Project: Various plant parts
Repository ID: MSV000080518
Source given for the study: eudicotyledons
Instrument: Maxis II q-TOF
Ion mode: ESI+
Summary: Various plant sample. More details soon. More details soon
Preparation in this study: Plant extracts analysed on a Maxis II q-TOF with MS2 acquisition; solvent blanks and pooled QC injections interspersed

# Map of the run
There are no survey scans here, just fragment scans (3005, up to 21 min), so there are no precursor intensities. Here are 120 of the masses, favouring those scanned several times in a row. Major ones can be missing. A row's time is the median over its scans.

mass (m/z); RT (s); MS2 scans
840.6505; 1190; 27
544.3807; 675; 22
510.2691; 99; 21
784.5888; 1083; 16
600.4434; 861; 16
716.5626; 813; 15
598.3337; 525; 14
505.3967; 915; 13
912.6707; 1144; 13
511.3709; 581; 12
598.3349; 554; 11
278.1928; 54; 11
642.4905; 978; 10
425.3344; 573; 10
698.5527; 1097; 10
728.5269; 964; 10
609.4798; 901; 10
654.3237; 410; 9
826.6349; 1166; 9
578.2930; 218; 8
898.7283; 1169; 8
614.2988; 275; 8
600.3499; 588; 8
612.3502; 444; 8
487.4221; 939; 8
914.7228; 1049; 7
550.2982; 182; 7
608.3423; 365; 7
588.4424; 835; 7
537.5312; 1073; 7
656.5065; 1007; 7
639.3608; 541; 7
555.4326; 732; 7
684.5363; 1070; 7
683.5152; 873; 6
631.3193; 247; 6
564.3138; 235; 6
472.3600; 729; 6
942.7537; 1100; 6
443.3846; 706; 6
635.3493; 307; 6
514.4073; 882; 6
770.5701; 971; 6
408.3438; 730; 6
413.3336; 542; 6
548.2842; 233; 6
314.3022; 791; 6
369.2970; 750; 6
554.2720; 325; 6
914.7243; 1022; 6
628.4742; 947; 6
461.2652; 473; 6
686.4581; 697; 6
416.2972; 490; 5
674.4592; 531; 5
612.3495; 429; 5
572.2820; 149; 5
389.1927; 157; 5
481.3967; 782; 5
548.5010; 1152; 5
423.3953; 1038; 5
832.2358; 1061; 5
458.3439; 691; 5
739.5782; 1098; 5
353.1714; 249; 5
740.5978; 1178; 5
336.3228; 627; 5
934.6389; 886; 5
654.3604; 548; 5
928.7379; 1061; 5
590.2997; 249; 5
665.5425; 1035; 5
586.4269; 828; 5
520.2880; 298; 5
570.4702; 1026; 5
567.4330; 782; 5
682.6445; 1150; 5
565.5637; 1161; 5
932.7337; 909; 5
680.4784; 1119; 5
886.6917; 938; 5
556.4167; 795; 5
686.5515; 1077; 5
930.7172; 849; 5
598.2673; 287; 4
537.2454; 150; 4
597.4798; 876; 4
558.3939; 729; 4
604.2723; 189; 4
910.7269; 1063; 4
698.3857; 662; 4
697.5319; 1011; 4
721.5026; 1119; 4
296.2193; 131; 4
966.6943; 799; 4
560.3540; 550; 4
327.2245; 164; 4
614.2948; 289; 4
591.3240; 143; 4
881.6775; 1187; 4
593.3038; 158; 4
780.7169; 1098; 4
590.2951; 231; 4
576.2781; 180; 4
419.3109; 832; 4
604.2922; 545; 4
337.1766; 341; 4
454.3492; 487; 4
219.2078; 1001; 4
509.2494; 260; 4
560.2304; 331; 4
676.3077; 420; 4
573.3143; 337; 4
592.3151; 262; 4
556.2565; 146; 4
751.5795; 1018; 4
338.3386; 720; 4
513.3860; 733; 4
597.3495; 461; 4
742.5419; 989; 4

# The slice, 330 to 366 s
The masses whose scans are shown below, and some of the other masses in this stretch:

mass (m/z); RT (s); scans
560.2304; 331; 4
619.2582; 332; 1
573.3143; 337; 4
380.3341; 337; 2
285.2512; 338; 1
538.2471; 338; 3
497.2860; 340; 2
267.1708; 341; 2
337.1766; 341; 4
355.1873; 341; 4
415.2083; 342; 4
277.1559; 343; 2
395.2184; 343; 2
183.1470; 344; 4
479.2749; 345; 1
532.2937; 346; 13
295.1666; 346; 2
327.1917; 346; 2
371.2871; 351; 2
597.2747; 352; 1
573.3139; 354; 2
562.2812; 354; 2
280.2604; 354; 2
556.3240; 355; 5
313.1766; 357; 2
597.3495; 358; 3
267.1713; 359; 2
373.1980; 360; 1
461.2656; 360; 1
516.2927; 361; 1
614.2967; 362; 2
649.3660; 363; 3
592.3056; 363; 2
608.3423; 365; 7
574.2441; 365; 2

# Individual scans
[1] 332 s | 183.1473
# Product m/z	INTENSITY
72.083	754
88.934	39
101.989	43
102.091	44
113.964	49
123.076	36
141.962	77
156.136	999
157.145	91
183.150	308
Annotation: Likely formula C10H18N2O ([M+H]+, ion C10H19N2O+).
Structure candidates, most likely first: N-(1-cyano-2-methylpropyl)-3-methylbutanamide, CC(C)CC(=O)NC(C#N)C(C)C as [M+H]+, p=0.08; Valrocemide, CCCC(CCC)C(=O)NCC(N)=O as [M+H-H2O]+, p=0.04; N-(1-cyano-2-methylpropyl)-2,2-dimethylpropanamide, CC(C)C(C#N)NC(=O)C(C)(C)C as [M+H]+, p=0.04; something else, p=0.84
Assigned peaks: m/z 102.091 C5H12NO+ (C5H7N lost); m/z 156.136 C9H18NO+ (HCN lost); m/z 183.150 precursor

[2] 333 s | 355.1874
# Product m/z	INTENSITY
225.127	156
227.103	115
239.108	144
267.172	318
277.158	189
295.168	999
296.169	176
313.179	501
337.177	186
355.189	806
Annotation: Composition C22H27O4+; not identified further.
Assigned peaks: m/z 225.127 C16H17O+ (C6H10O3 lost); m/z 239.108 C16H15O2+ (C6H12O2 lost); m/z 267.172 C19H23O+ (C3H4O3 lost); m/z 277.158 C20H21O+ (C2H6O3 lost); m/z 295.168 C20H23O2+ (C2H4O2 lost); m/z 313.179 C20H25O3+ (C2H2O lost); m/z 337.177 C22H25O3+ (H2O lost); m/z 355.189 precursor

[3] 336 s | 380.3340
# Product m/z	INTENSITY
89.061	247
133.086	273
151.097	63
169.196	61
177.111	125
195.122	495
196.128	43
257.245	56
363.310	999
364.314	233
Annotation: Tentatively 3,6,9,12-Tetraoxatetracosan-1-ol, CCCCCCCCCCCCOCCOCCOCCOCCO or a related isomer (C20H42O5, [M+NH4]+). Class: Organooxygen compounds.
Assigned peaks: m/z 151.097 C6H15O4+; m/z 169.196 C12H25+; m/z 195.122 C8H19O5+ (C12H27N lost); m/z 363.310 C20H43O5+ (NH3 lost)

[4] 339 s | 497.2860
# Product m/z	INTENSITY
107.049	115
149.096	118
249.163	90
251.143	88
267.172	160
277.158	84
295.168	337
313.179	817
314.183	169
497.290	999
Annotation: Ranked ion formulas (unconfirmed): C23H46O9P+ 0.21; C28H42NaO6+ 0.10; C30H41O6+ 0.08.

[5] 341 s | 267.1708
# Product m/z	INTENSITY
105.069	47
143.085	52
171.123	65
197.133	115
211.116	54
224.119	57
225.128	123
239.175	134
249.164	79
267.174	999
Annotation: Tentative composition C19H23O+. Possibly formed in the source.

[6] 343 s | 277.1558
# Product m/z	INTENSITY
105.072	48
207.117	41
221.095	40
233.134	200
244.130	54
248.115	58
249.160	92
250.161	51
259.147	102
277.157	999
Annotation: Tentative composition C20H21O+. Possibly formed in the source.
Assigned peaks: m/z 207.117 C16H15+ (C4H6O lost); m/z 221.095 C16H13O+ (C4H8 lost); m/z 233.134 C18H17+ (C2H4O lost); m/z 259.147 C20H19+ (H2O lost); m/z 277.157 precursor

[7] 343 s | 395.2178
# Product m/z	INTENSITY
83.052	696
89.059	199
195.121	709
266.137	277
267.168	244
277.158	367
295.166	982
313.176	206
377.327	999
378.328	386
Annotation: By mass alone: 89.059 C4H9O2+. Often a marker: 89.059 (polyethylene glycol unit); isomers are possible.

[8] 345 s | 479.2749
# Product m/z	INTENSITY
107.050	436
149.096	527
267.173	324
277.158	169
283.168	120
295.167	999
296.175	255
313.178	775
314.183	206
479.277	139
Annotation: Ranked ion formulas (unconfirmed): C25H39N2O7+ 0.38.

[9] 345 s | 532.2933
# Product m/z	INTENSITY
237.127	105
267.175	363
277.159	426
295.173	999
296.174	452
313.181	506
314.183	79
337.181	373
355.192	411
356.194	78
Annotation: Likely formula C29H38O8 ([M+NH4]+, ion C29H42NO8+). Class: Prenol lipids. This scan alone may not settle the call.
Assigned peaks: m/z 237.127 C17H17O+; m/z 267.175 C19H23O+; m/z 277.159 C20H21O+; m/z 295.173 C13H27O7+; m/z 313.181 C20H25O3+; m/z 355.192 C22H27O4+ (C7H15NO4 lost)

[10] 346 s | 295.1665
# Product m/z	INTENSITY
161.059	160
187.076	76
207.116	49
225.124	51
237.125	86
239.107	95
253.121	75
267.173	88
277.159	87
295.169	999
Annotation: Tentative composition C20H23O2+.
Assigned peaks: m/z 161.059 C10H9O2+ (C10H14 lost); m/z 187.076 C12H11O2+ (C8H12 lost); m/z 207.116 C16H15+ (C4H8O2 lost); m/z 237.125 C17H17O+ (C3H6O lost); m/z 239.107 C16H15O2+ (C4H8 lost); m/z 253.121 C17H17O2+ (C3H6 lost); m/z 267.173 C19H23O+ (CO lost); m/z 277.159 C20H21O+ (H2O lost); m/z 295.169 precursor

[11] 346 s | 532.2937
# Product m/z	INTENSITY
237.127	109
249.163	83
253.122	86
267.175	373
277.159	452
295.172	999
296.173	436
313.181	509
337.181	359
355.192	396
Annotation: Likely formula C29H38O8 ([M+NH4]+, ion C29H42NO8+). Class: Prenol lipids. This scan alone may not settle the call.
Assigned peaks: m/z 237.127 C17H17O+; m/z 249.163 C19H21+; m/z 253.122 C17H17O2+; m/z 267.175 C19H23O+; m/z 277.159 C20H21O+; m/z 295.172 C13H27O7+; m/z 313.181 C20H25O3+; m/z 355.192 C22H27O4+ (C7H15NO4 lost)

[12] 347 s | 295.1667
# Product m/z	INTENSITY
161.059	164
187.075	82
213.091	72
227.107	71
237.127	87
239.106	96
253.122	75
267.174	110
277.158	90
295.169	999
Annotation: Composition C20H23O2+; not identified further.
Assigned peaks: m/z 161.059 C10H9O2+ (C10H14 lost); m/z 187.075 C12H11O2+ (C8H12 lost); m/z 213.091 C14H13O2+ (C6H10 lost); m/z 227.107 C15H15O2+ (C5H8 lost); m/z 237.127 C17H17O+ (C3H6O lost); m/z 239.106 C16H15O2+ (C4H8 lost); m/z 253.122 C17H17O2+ (C3H6 lost); m/z 267.174 C19H23O+ (CO lost); m/z 277.158 C20H21O+ (H2O lost); m/z 295.169 precursor

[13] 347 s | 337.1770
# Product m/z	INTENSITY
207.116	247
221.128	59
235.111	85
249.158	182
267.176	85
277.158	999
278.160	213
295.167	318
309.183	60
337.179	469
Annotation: Likely calcium adduct ion: CaC13H31NO6+.

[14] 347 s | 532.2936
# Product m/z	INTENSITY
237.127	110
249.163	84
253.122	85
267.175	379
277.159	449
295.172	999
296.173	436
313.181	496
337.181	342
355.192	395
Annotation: Composition C29H42NO8+; not identified further. Class: Prenol lipids. This scan alone may not settle the call.
Assigned peaks: m/z 237.127 C17H17O+; m/z 249.163 C19H21+; m/z 253.122 C17H17O2+; m/z 267.175 C19H23O+; m/z 277.159 C20H21O+; m/z 295.172 C13H27O7+; m/z 313.181 C20H25O3+; m/z 337.181 C22H25O3+ (C7H17NO5 lost); m/z 355.192 C22H27O4+ (C7H15NO4 lost)

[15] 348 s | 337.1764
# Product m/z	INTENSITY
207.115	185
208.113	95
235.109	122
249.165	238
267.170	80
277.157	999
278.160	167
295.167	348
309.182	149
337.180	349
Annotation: Likely calcium adduct ion: CaC13H31NO6+.

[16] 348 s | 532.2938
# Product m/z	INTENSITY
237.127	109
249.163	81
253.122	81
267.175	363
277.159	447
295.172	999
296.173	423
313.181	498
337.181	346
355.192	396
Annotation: Likely formula C29H38O8 ([M+NH4]+, ion C29H42NO8+). Class: Prenol lipids. This scan alone may not settle the call.
Assigned peaks: m/z 237.127 C17H17O+; m/z 249.163 C19H21+; m/z 253.122 C17H17O2+; m/z 267.175 C19H23O+; m/z 277.159 C20H21O+; m/z 295.172 C13H27O7+; m/z 313.181 C20H25O3+; m/z 337.181 C22H25O3+ (C7H17NO5 lost); m/z 355.192 C22H27O4+ (C7H15NO4 lost)

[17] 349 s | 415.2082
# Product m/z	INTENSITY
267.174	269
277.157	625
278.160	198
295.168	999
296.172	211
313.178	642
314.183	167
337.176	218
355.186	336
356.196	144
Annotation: Likely calcium adduct ion: CaC18H35N2O6+.

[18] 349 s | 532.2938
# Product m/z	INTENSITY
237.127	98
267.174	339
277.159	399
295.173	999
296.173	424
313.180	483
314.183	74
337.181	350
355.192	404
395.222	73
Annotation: Composition C29H42NO8+; not identified further. Class: Prenol lipids. This scan alone may not settle the call.
Assigned peaks: m/z 237.127 C17H17O+; m/z 267.174 C19H23O+; m/z 277.159 C20H21O+; m/z 295.173 C13H27O7+; m/z 313.180 C20H25O3+; m/z 337.181 C22H25O3+ (C7H17NO5 lost); m/z 355.192 C22H27O4+ (C7H15NO4 lost); m/z 395.222 C25H31O4+ (C4H11NO4 lost)

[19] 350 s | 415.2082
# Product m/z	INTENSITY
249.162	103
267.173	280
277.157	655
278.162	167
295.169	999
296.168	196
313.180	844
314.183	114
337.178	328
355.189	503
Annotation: Likely calcium adduct ion: CaC18H35N2O6+.

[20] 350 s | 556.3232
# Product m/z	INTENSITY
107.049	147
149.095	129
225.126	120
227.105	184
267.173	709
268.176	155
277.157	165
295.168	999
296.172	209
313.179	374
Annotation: Ranked ion formulas (unconfirmed): C25H51NO10P+ 0.10.

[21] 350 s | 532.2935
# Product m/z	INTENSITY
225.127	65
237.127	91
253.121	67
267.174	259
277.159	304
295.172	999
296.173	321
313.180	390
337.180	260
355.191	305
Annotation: Likely formula C29H38O8 ([M+NH4]+, ion C29H42NO8+). Class: Prenol lipids. This scan alone may not settle the call.
Assigned peaks: m/z 225.127 C16H17O+; m/z 237.127 C17H17O+; m/z 253.121 C17H17O2+; m/z 267.174 C19H23O+; m/z 277.159 C20H21O+; m/z 313.180 C20H25O3+; m/z 337.180 C22H25O3+ (C7H17NO5 lost); m/z 355.191 C22H27O4+ (C7H15NO4 lost)

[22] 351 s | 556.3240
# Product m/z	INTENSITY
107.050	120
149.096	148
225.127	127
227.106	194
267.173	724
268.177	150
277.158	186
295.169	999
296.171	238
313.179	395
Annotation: Ranked ion formulas (unconfirmed): C32H46NO7+ 0.08; C30H47NNaO7+ 0.08.

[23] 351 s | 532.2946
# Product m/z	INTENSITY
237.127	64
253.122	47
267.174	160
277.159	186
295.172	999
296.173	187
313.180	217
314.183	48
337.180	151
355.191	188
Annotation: Likely formula C29H38O8 ([M+NH4]+, ion C29H42NO8+). Class: Prenol lipids. This scan alone may not settle the call.
Assigned peaks: m/z 237.127 C17H17O+; m/z 253.122 C17H17O2+; m/z 267.174 C19H23O+; m/z 277.159 C20H21O+; m/z 313.180 C20H25O3+; m/z 337.180 C22H25O3+ (C7H17NO5 lost); m/z 355.191 C22H27O4+ (C7H15NO4 lost)

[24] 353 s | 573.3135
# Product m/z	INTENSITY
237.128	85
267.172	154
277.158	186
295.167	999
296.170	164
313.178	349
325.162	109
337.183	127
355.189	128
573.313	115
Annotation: Tentative composition C31H45N2O8+. This ion alone may not settle the call.
Assigned peaks: m/z 237.128 C17H17O+; m/z 277.158 C20H21O+; m/z 573.313 precursor

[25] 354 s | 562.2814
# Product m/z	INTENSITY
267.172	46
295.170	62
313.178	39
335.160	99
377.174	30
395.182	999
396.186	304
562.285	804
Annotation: Ranked ion formulas (unconfirmed): C33H40NO7+ 0.29.

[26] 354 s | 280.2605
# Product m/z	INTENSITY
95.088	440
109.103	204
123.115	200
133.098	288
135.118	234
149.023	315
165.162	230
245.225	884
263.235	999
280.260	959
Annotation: Tentatively the lipid FA 18:2 amide (C18H33NO, [M+H]+). This scan alone may not settle the call.
Assigned peaks: m/z 109.103 C8H13+ (C10H21NO lost); m/z 123.115 C9H15+ (C9H19NO lost); m/z 135.118 C10H15+ (C8H19NO lost); m/z 165.162 C12H21+ (C6H13NO lost); m/z 245.225 C18H29+ (H2O + NH3 lost); m/z 263.235 C18H31O+ (NH3 lost); m/z 280.260 precursor

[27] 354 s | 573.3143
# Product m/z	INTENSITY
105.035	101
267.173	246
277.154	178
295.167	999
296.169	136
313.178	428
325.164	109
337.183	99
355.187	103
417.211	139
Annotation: Tentative composition C31H45N2O8+. This ion alone may not settle the call.
Assigned peaks: m/z 105.035 C7H5O+; m/z 277.154 C15H21N2O3+; m/z 325.164 C17H25O6+

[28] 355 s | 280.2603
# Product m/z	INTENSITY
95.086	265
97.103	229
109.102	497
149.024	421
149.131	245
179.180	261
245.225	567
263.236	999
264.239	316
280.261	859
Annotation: Tentatively the lipid FA 18:2 amide (C18H33NO, [M+H]+). This scan alone may not settle the call.
Assigned peaks: m/z 95.086 C7H11+ (C11H23NO lost); m/z 109.102 C8H13+ (C10H21NO lost); m/z 149.131 C11H17+ (C7H17NO lost); m/z 179.180 C13H23+ (C5H11NO lost); m/z 245.225 C18H29+ (H2O + NH3 lost); m/z 263.236 C18H31O+ (NH3 lost); m/z 280.261 precursor

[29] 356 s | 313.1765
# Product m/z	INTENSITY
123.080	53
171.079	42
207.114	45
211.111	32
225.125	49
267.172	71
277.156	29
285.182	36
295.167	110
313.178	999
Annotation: Tentative composition C20H25O3+. This scan alone may not settle the call.
Assigned peaks: m/z 123.080 C8H11O+ (C12H14O2 lost); m/z 171.079 C12H11O+ (C8H14O2 lost); m/z 207.114 C16H15+ (C4H10O3 lost); m/z 211.111 C15H15O+ (C5H10O2 lost); m/z 225.125 C16H17O+ (C4H8O2 lost); m/z 267.172 C19H23O+ (CH2O2 lost); m/z 277.156 C20H21O+ (2 H2O lost); m/z 285.182 C19H25O2+ (CO lost); m/z 295.167 C20H23O2+ (H2O lost); m/z 313.178 precursor

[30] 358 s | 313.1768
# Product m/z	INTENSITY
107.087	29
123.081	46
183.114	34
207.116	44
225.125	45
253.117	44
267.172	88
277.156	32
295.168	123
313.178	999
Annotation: Tentative composition C20H25O3+. This scan alone may not settle the call.
Assigned peaks: m/z 107.087 C8H11+; m/z 123.081 C8H11O+ (C12H14O2 lost); m/z 207.116 C16H15+ (C4H10O3 lost); m/z 225.125 C16H17O+ (C4H8O2 lost); m/z 267.172 C19H23O+ (CH2O2 lost); m/z 277.156 C20H21O+ (2 H2O lost); m/z 295.168 C20H23O2+ (H2O lost); m/z 313.178 precursor

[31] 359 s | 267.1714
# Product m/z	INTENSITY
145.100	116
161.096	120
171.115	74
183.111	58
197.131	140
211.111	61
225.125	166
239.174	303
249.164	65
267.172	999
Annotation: Tentative composition C19H23O+. This scan alone may not settle the call.
Structure candidates for C19H24O2 [M+H-H2O]+, most likely first: Methyltrienolone, CC1(O)CCC2C3CCC4=CC(=O)CCC4=C3C=CC21C, p=0.07; CC1(O)CCC2C3CCC4=CCC(=O)CC4=C3C=CC21C, p=0.03; something else, p=0.90
Assigned peaks: m/z 145.100 C11H13+ (C8H10O lost); m/z 161.096 C11H13O+ (C8H10 lost); m/z 171.115 C13H15+ (C6H8O lost); m/z 197.131 C15H17+ (C4H6O lost); m/z 211.111 C15H15O+ (C4H8 lost); m/z 225.125 C16H17O+ (C3H6 lost); m/z 249.164 C19H21+ (H2O lost); m/z 267.172 precursor

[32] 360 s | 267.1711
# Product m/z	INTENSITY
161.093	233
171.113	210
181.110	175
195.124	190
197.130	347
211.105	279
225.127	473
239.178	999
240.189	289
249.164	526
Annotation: Tentative composition C19H23O+. This scan alone may not settle the call.

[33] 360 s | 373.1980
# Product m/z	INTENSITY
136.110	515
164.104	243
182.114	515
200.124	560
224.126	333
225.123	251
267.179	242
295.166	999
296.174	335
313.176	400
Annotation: Tentative composition C22H29O5+. This scan alone may not settle the call. Much of the strong signal is not assigned to this ion.

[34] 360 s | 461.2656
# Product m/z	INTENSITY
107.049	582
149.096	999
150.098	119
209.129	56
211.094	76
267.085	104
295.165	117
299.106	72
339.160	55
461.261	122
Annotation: No annotation.

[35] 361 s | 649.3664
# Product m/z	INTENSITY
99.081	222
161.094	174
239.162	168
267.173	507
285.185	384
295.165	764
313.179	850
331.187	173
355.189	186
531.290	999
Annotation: Tentative composition C34H53N2O10+. This ion alone may not settle the call.
Assigned peaks: m/z 99.081 C6H11O+; m/z 161.094 C11H13O+; m/z 285.185 C19H25O2+; m/z 295.165 C15H23N2O4+; m/z 313.179 C20H25O3+

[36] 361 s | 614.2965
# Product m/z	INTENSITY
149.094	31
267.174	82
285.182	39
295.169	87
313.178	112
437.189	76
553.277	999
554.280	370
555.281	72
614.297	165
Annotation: Composition C33H44NO10+; not identified further. This scan alone may not settle the call.
Assigned peaks: m/z 267.174 C19H23O+; m/z 295.169 C20H23O2+; m/z 313.178 C20H25O3+; m/z 553.277 C32H41O8+ (CH3NO2 lost); m/z 614.297 precursor

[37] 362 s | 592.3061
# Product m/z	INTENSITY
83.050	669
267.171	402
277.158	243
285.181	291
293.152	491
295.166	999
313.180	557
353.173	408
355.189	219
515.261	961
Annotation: Composition C31H46NO10+; not identified further. This scan alone may not settle the call.
Assigned peaks: m/z 83.050 C5H7O+; m/z 267.171 C19H23O+; m/z 277.158 C20H21O+; m/z 285.181 C19H25O2+; m/z 293.152 C20H21O2+; m/z 295.166 C20H23O2+; m/z 313.180 C20H25O3+; m/z 353.173 C22H25O4+; m/z 355.189 C22H27O4+; m/z 515.261 C29H39O8+ (C2H7NO2 lost)

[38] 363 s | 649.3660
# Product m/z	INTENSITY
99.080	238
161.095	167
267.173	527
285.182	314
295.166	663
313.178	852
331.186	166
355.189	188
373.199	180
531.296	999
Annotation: Tentative composition C34H53N2O10+. This ion alone may not settle the call.
Assigned peaks: m/z 99.080 C6H11O+; m/z 161.095 C11H13O+; m/z 267.173 C19H23O+

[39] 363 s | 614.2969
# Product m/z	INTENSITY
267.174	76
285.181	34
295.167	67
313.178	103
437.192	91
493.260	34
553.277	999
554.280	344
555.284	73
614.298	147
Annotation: Tentative composition C33H44NO10+. This scan alone may not settle the call.
Assigned peaks: m/z 267.174 C19H23O+; m/z 295.167 C20H23O2+; m/z 313.178 C20H25O3+; m/z 437.192 C26H29O6+ (C7H15NO4 lost); m/z 553.277 C32H41O8+ (CH3NO2 lost); m/z 614.298 precursor

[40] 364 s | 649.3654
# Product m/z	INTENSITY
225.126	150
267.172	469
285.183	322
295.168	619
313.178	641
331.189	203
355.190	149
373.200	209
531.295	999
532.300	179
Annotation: Tentative composition C34H53N2O10+. This ion alone may not settle the call.
Assigned peaks: m/z 225.126 C16H17O+; m/z 355.190 C22H27O4+

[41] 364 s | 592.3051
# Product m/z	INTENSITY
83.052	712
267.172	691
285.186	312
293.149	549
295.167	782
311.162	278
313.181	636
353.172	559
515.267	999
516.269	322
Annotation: Tentative composition C31H46NO10+. This scan alone may not settle the call.
Assigned peaks: m/z 267.172 C19H23O+; m/z 285.186 C19H25O2+; m/z 295.167 C20H23O2+; m/z 311.162 C20H23O3+; m/z 313.181 C20H25O3+; m/z 353.172 C22H25O4+; m/z 515.267 C29H39O8+ (C2H7NO2 lost)

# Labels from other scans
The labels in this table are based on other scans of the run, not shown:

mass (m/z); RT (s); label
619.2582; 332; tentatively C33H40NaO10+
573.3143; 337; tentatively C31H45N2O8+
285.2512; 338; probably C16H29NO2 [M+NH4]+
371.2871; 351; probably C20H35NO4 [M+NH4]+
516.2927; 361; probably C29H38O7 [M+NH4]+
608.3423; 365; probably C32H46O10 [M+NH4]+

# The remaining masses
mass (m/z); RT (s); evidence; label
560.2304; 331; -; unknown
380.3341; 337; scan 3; tentatively 3,6,9,12-Tetraoxatetracosan-1-ol or an isomer, C20H42O5 [M+NH4]+, usually a lab contaminant
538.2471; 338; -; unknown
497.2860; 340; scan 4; unknown
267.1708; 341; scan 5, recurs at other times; tentatively C19H23O+ (perhaps background, or a peak's tail)
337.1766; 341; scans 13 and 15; probably a calcium adduct ion
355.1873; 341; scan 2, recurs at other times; C22H27O4+ (perhaps background, or a peak's tail)
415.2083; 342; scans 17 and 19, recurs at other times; probably a calcium adduct ion (perhaps background, or a peak's tail)
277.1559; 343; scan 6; tentatively C20H21O+
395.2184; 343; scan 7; unknown
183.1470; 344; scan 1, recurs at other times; probably C10H18N2O [M+H]+ (perhaps background, or a peak's tail)
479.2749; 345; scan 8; unknown
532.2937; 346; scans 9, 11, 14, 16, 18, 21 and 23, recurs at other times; probably C29H38O8 [M+NH4]+ (perhaps background, or a peak's tail)
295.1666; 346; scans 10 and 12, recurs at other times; tentatively C20H23O2+ (perhaps background, or a peak's tail)
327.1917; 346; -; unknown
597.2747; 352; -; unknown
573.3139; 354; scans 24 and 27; tentatively C31H45N2O8+
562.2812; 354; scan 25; unknown
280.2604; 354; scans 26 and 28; tentatively FA 18:2 amide, C18H33NO [M+H]+
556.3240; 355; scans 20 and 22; unknown
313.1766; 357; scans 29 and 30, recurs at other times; tentatively C20H25O3+ (perhaps background, or a peak's tail)
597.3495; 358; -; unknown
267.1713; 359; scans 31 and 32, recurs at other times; tentatively C19H23O+ (perhaps background, or a peak's tail)
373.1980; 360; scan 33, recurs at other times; tentatively C22H29O5+ (the spectrum may be mixed) (perhaps background, or a peak's tail)
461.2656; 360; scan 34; unknown
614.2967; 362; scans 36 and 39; probably C33H44NO10+
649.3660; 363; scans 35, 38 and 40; tentatively C34H53N2O10+
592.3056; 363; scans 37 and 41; probably C31H46NO10+
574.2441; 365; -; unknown